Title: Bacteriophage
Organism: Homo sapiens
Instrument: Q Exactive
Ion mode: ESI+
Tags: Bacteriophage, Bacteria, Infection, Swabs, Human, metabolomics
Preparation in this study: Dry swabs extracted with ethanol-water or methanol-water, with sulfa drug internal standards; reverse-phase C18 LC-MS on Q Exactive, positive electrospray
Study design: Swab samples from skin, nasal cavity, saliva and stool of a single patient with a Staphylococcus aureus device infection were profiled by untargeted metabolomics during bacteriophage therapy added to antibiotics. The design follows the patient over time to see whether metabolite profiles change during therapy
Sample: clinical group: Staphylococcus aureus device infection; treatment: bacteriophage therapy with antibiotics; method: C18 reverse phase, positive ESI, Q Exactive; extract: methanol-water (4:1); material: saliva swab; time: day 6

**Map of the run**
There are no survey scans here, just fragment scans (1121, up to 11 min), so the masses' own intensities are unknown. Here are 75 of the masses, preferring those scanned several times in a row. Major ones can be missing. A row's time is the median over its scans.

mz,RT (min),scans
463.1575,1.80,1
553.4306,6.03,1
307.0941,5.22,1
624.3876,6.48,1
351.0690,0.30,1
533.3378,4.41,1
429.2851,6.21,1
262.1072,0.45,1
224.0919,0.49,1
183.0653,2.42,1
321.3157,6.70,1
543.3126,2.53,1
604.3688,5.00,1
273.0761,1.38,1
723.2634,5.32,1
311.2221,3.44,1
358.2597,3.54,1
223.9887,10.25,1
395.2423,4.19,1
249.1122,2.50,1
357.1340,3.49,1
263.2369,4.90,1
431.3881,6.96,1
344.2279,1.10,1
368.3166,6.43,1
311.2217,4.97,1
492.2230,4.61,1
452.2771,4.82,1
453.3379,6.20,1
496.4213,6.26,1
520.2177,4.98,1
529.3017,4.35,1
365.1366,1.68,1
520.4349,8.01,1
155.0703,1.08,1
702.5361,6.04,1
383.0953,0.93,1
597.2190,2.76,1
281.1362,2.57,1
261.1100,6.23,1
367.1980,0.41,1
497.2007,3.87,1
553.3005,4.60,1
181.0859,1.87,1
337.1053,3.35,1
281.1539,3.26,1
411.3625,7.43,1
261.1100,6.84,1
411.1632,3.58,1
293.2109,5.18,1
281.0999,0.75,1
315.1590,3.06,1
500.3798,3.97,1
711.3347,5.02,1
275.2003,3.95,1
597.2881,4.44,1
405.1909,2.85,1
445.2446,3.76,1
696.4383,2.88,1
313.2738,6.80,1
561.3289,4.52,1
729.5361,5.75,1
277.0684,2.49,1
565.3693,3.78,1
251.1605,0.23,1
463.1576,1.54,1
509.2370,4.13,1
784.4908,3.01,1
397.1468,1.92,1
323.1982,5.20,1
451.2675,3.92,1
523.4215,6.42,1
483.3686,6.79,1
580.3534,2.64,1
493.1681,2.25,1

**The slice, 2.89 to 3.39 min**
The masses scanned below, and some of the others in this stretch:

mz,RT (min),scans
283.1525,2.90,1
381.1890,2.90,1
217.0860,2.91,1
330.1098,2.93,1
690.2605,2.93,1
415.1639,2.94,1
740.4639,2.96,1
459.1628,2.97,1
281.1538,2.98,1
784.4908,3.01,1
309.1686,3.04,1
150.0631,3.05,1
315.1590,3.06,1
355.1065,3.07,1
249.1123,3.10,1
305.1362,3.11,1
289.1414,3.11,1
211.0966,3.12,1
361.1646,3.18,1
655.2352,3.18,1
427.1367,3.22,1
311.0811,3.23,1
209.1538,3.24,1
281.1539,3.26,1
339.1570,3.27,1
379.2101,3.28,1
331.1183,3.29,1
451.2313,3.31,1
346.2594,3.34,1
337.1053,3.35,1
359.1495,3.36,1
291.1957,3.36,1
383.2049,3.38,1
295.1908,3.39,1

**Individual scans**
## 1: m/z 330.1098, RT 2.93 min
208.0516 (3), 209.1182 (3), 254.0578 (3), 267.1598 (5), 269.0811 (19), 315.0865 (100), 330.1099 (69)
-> Reads as metal adduct ion.

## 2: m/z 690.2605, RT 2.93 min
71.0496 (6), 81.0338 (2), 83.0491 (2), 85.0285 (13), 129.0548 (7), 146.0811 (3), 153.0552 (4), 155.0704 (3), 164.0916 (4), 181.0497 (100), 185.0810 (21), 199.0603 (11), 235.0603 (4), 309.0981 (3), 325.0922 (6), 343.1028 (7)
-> Ion C30H44NO17+, likely [M+NH4]+ of C30H40O17; structure open.
Candidates for C30H40O17 [M+NH4]+, with the chance of each:
- COc1cc(OC)c(OC2OC(COC(=O)c3cc(OC)c(OC4OC(C)C(O)C(O)C4O)c(OC)c3)C(O)C(O)C2O)c(OC)c1 (in silico) 7%
- COc1cc(OC2OC(COC(=O)c3cc(OC)c(OC4OC(C)C(O)C(O)C4O)c(OC)c3)C(O)C(O)C2O)cc(OC)c1OC (in silico) 6%
- not listed 87%

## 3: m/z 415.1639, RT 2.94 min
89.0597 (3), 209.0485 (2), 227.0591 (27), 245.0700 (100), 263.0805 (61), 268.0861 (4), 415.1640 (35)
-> No confident formula. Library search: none.

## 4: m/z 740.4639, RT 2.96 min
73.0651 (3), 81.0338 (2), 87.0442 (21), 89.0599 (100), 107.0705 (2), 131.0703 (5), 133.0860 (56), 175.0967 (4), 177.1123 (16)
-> Assigned product ions: 133.0860 C6H13O3+, 89.0599 C4H9O2+. Likely HO-PEG16-OH, OCCOCCOCCOCCOCCOCCOCCOCCOCCOCCOCCOCCOCCOCCOCCOCCO (C32H66O17, [M+NH4]+).
Candidates for C32H66O17 [M+NH4]+, with the chance of each:
- HO-PEG16-OH, OCCOCCOCCOCCOCCOCCOCCOCCOCCOCCOCCOCCOCCOCCOCCOCCO 84%
- not listed 16%

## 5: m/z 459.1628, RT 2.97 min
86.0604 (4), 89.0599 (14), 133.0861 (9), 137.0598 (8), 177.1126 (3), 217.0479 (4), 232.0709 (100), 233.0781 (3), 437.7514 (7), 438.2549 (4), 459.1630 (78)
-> Fragment formulas: 133.0861 C6H13O3+, 89.0599 C4H9O2+. Tentatively COc1cc(C(O)C(CO)Oc2c(OC)cc(C=CCO)cc2OC)cc(OC)c1O (C22H28O9, [M+Na]+).
Candidates for C22H28O9 [M+Na]+, with the chance of each:
- COc1cc(C(O)C(CO)Oc2c(OC)cc(C=CCO)cc2OC)cc(OC)c1O 51%
- not listed 49%

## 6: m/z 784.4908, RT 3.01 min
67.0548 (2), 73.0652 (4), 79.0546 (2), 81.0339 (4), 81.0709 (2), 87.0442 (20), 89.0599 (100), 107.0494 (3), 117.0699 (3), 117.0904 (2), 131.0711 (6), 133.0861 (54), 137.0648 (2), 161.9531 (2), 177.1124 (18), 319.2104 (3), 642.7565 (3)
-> Assigned product ions: 133.0861 C6H13O3+, 89.0599 C4H9O2+. Likely HO-PEG17-OH, OCCOCCOCCOCCOCCOCCOCCOCCOCCOCCOCCOCCOCCOCCOCCOCCOCCO (C34H70O18, [M+NH4]+). Class: Organooxygen compounds.
Candidates for C34H70O18 [M+NH4]+, with the chance of each:
- HO-PEG17-OH, OCCOCCOCCOCCOCCOCCOCCOCCOCCOCCOCCOCCOCCOCCOCCOCCOCCO 86%
- not listed 14%

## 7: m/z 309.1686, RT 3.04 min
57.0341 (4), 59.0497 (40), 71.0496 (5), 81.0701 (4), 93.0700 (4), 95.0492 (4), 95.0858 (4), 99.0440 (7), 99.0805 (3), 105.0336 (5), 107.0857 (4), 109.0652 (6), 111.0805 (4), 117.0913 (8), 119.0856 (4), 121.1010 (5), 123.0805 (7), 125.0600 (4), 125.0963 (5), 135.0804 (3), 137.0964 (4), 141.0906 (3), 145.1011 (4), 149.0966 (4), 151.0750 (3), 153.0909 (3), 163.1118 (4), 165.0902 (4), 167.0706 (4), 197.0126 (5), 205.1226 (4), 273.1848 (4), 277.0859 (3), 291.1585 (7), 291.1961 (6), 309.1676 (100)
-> Neutral losses: H2O to 291.1585. By mass alone: 123.0805 C8H11O+, 117.0913 C6H13O2+, 109.0652 C7H9O+, 99.0440 C5H7O2+, 59.0497 C3H7O+. Candidate ion formulas, none certain: C12H26ClN4O3+ 0.09. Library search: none.

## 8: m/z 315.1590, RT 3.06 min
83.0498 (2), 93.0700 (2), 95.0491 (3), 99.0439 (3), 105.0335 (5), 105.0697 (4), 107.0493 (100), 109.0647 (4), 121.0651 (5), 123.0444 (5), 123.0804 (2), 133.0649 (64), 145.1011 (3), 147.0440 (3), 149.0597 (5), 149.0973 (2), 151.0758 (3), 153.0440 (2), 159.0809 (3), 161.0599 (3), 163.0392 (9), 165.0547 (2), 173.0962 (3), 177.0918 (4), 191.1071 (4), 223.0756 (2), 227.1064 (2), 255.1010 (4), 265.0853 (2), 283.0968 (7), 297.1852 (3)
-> Assigned ions: 163.0392 C9H7O3+, 133.0649 C9H9O+, 107.0493 C7H7O+, 105.0335 C7H5O+. [M+H]+ of C19H22O4; a weak lead is Platyphyllonol, O=C(CCc1ccc(O)cc1)CC(O)CCc1ccc(O)cc1 or something close to it. Class: Diarylheptanoids.
Candidates for C19H22O4 [M+H]+, with the chance of each:
- Platyphyllonol, O=C(CCc1ccc(O)cc1)CC(O)CCc1ccc(O)cc1 6%
- 7-(3,4-dihydroxyphenyl)-1-(4-hydroxyphenyl)heptan-3-one, O=C(CCCCc1ccc(O)c(O)c1)CCc1ccc(O)cc1 6%
- not listed 88%

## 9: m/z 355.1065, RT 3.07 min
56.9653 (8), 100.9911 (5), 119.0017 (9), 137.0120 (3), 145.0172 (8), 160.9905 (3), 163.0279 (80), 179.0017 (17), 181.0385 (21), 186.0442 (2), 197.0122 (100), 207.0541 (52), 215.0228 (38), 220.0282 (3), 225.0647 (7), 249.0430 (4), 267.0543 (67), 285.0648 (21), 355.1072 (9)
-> Reads as metal adduct ion.

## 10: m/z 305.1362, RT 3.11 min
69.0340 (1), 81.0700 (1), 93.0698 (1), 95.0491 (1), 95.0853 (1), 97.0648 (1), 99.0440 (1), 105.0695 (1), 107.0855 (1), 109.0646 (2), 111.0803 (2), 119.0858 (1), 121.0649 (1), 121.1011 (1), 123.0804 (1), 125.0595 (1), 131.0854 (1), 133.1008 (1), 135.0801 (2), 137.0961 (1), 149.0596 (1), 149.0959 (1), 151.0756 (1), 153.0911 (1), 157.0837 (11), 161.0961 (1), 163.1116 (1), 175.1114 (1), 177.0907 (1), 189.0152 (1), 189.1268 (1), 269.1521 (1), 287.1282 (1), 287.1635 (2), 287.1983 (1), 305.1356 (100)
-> Fragments: 157.0837 C6H14NaO3+, 135.0801 C9H11O+, 133.1008 C10H13+, 123.0804 C8H11O+, 111.0803 C7H11O+, 109.0646 C7H9O+. Ion C15H22NaO5+, likely [M+Na]+ of C15H22O5; structure open.

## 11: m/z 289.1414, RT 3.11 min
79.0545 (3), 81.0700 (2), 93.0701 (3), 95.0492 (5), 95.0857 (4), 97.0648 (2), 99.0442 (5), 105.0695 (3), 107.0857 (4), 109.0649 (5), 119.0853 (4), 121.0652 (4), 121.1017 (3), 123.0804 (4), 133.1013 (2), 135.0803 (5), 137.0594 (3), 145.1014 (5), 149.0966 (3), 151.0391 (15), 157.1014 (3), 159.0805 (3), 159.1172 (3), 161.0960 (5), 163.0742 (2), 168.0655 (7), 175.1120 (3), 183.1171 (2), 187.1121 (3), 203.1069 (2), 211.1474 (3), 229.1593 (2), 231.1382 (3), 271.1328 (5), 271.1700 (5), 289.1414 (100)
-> Ion C15H22NaO4+, likely [M+Na]+ of C15H22O4; structure open. A better scan would help confirm this.

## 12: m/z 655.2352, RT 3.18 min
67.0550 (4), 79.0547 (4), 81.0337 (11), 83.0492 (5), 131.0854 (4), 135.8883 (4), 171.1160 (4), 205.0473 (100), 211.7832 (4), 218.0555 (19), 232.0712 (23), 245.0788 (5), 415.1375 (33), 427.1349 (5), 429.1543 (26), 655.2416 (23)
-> Peaks explained: 429.1543 C23H25O8+, 415.1375 C20H24NaO8+, 205.0473 C9H10NaO4+. Ion C32H40NaO13+, likely [M+Na]+ of C32H40O13; structure open.
Candidates for C32H40O13 [M+Na]+, with the chance of each:
- COc1cc(C(O)C(CO)Oc2c(OC)cc(C(O)C(CO)Oc3c(OC)cc(C=CCO)cc3OC)cc2OC)ccc1O (in silico) 8%
- COc1cc(C(O)C(CO)Oc2c(OC)cc(C=CCO)cc2OC)ccc1OC(CO)C(O)c1cc(OC)c(O)c(OC)c1 (in silico) 3%
- not listed 89%

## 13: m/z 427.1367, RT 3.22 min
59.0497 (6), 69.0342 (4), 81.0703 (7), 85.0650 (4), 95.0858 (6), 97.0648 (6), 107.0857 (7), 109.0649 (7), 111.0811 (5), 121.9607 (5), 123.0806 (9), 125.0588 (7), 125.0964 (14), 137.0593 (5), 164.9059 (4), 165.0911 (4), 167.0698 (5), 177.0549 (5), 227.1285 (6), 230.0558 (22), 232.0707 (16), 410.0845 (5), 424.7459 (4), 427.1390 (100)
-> Assigned ions: 125.0964 C8H13O+, 123.0806 C8H11O+, 109.0649 C7H9O+. Ion formula probably C21H24NaO8+.

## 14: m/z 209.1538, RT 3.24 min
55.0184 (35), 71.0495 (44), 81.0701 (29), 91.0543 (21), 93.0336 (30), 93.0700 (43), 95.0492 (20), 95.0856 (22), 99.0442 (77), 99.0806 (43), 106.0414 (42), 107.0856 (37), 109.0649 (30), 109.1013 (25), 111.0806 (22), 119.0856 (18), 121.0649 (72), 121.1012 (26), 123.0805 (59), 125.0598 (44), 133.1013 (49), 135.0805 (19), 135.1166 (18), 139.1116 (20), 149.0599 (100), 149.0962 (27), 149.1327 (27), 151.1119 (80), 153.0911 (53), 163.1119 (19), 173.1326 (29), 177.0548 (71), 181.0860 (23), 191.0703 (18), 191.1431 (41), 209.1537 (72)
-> Neutral losses: H2O to 191.1431, 2 H2O to 173.1326, C4H8 to 153.0911, C2H4O2 to 149.1327. Assigned product ions: 151.1119 C10H15O+, 123.0805 C8H11O+, 121.0649 C8H9O+, 99.0442 C5H7O2+. Ion C13H21O2+, likely [M+H]+ of C13H20O2; structure open.

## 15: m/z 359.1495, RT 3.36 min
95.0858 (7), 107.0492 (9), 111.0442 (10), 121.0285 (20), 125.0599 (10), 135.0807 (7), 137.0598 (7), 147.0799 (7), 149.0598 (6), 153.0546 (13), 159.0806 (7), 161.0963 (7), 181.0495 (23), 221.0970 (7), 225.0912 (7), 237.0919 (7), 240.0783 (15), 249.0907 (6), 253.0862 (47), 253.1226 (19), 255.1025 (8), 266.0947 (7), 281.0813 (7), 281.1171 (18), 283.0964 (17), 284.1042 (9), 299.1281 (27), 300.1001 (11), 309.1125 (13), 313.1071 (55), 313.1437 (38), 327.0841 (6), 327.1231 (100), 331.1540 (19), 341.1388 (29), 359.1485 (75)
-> Peaks explained: 327.1231 C19H19O5+, 313.1437 C19H21O4+, 313.1071 C18H17O5+, 253.0862 C16H13O3+. Ion C20H23O6+, likely [M+H]+ of C20H22O6; structure open.
Candidates for C20H22O6 [M+H]+, with the chance of each:
- COc1cc(-c2cc3cc(CCCO)cc(OC)c3o2)cc(OC)c1O 49%
- not listed 51%

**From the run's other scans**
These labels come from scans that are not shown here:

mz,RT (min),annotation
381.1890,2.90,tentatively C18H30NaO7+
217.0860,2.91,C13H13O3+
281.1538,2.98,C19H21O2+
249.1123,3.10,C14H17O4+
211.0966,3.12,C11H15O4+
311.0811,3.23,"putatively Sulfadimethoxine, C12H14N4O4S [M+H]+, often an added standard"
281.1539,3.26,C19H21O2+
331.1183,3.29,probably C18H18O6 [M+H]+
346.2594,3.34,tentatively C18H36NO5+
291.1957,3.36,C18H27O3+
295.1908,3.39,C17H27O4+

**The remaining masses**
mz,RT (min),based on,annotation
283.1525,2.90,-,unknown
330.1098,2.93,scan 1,probably a metal adduct ion
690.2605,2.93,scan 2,probably C30H40O17 [M+NH4]+
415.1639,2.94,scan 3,unknown
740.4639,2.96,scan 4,"likely HO-PEG16-OH, C32H66O17 [M+NH4]+, usually a lab contaminant"
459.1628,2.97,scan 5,"tentatively COc1cc(C(O)C(CO)Oc2c(OC)cc(C=CCO)cc2OC)cc(OC)c1O, C22H28O9 [M+Na]+"
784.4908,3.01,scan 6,"likely HO-PEG17-OH, C34H70O18 [M+NH4]+, usually a lab contaminant"
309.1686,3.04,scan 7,unknown
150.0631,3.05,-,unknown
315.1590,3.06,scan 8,"tentatively Platyphyllonol or an isomer, C19H22O4 [M+H]+"
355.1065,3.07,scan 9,probably a metal adduct ion
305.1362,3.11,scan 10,probably C15H22O5 [M+Na]+
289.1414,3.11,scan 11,probably C15H22O4 [M+Na]+
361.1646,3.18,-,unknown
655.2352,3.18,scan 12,probably C32H40O13 [M+Na]+
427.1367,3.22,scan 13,tentatively C21H24NaO8+
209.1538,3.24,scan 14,probably C13H20O2 [M+H]+
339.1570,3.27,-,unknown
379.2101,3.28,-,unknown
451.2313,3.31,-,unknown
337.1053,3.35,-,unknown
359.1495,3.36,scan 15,probably C20H22O6 [M+H]+
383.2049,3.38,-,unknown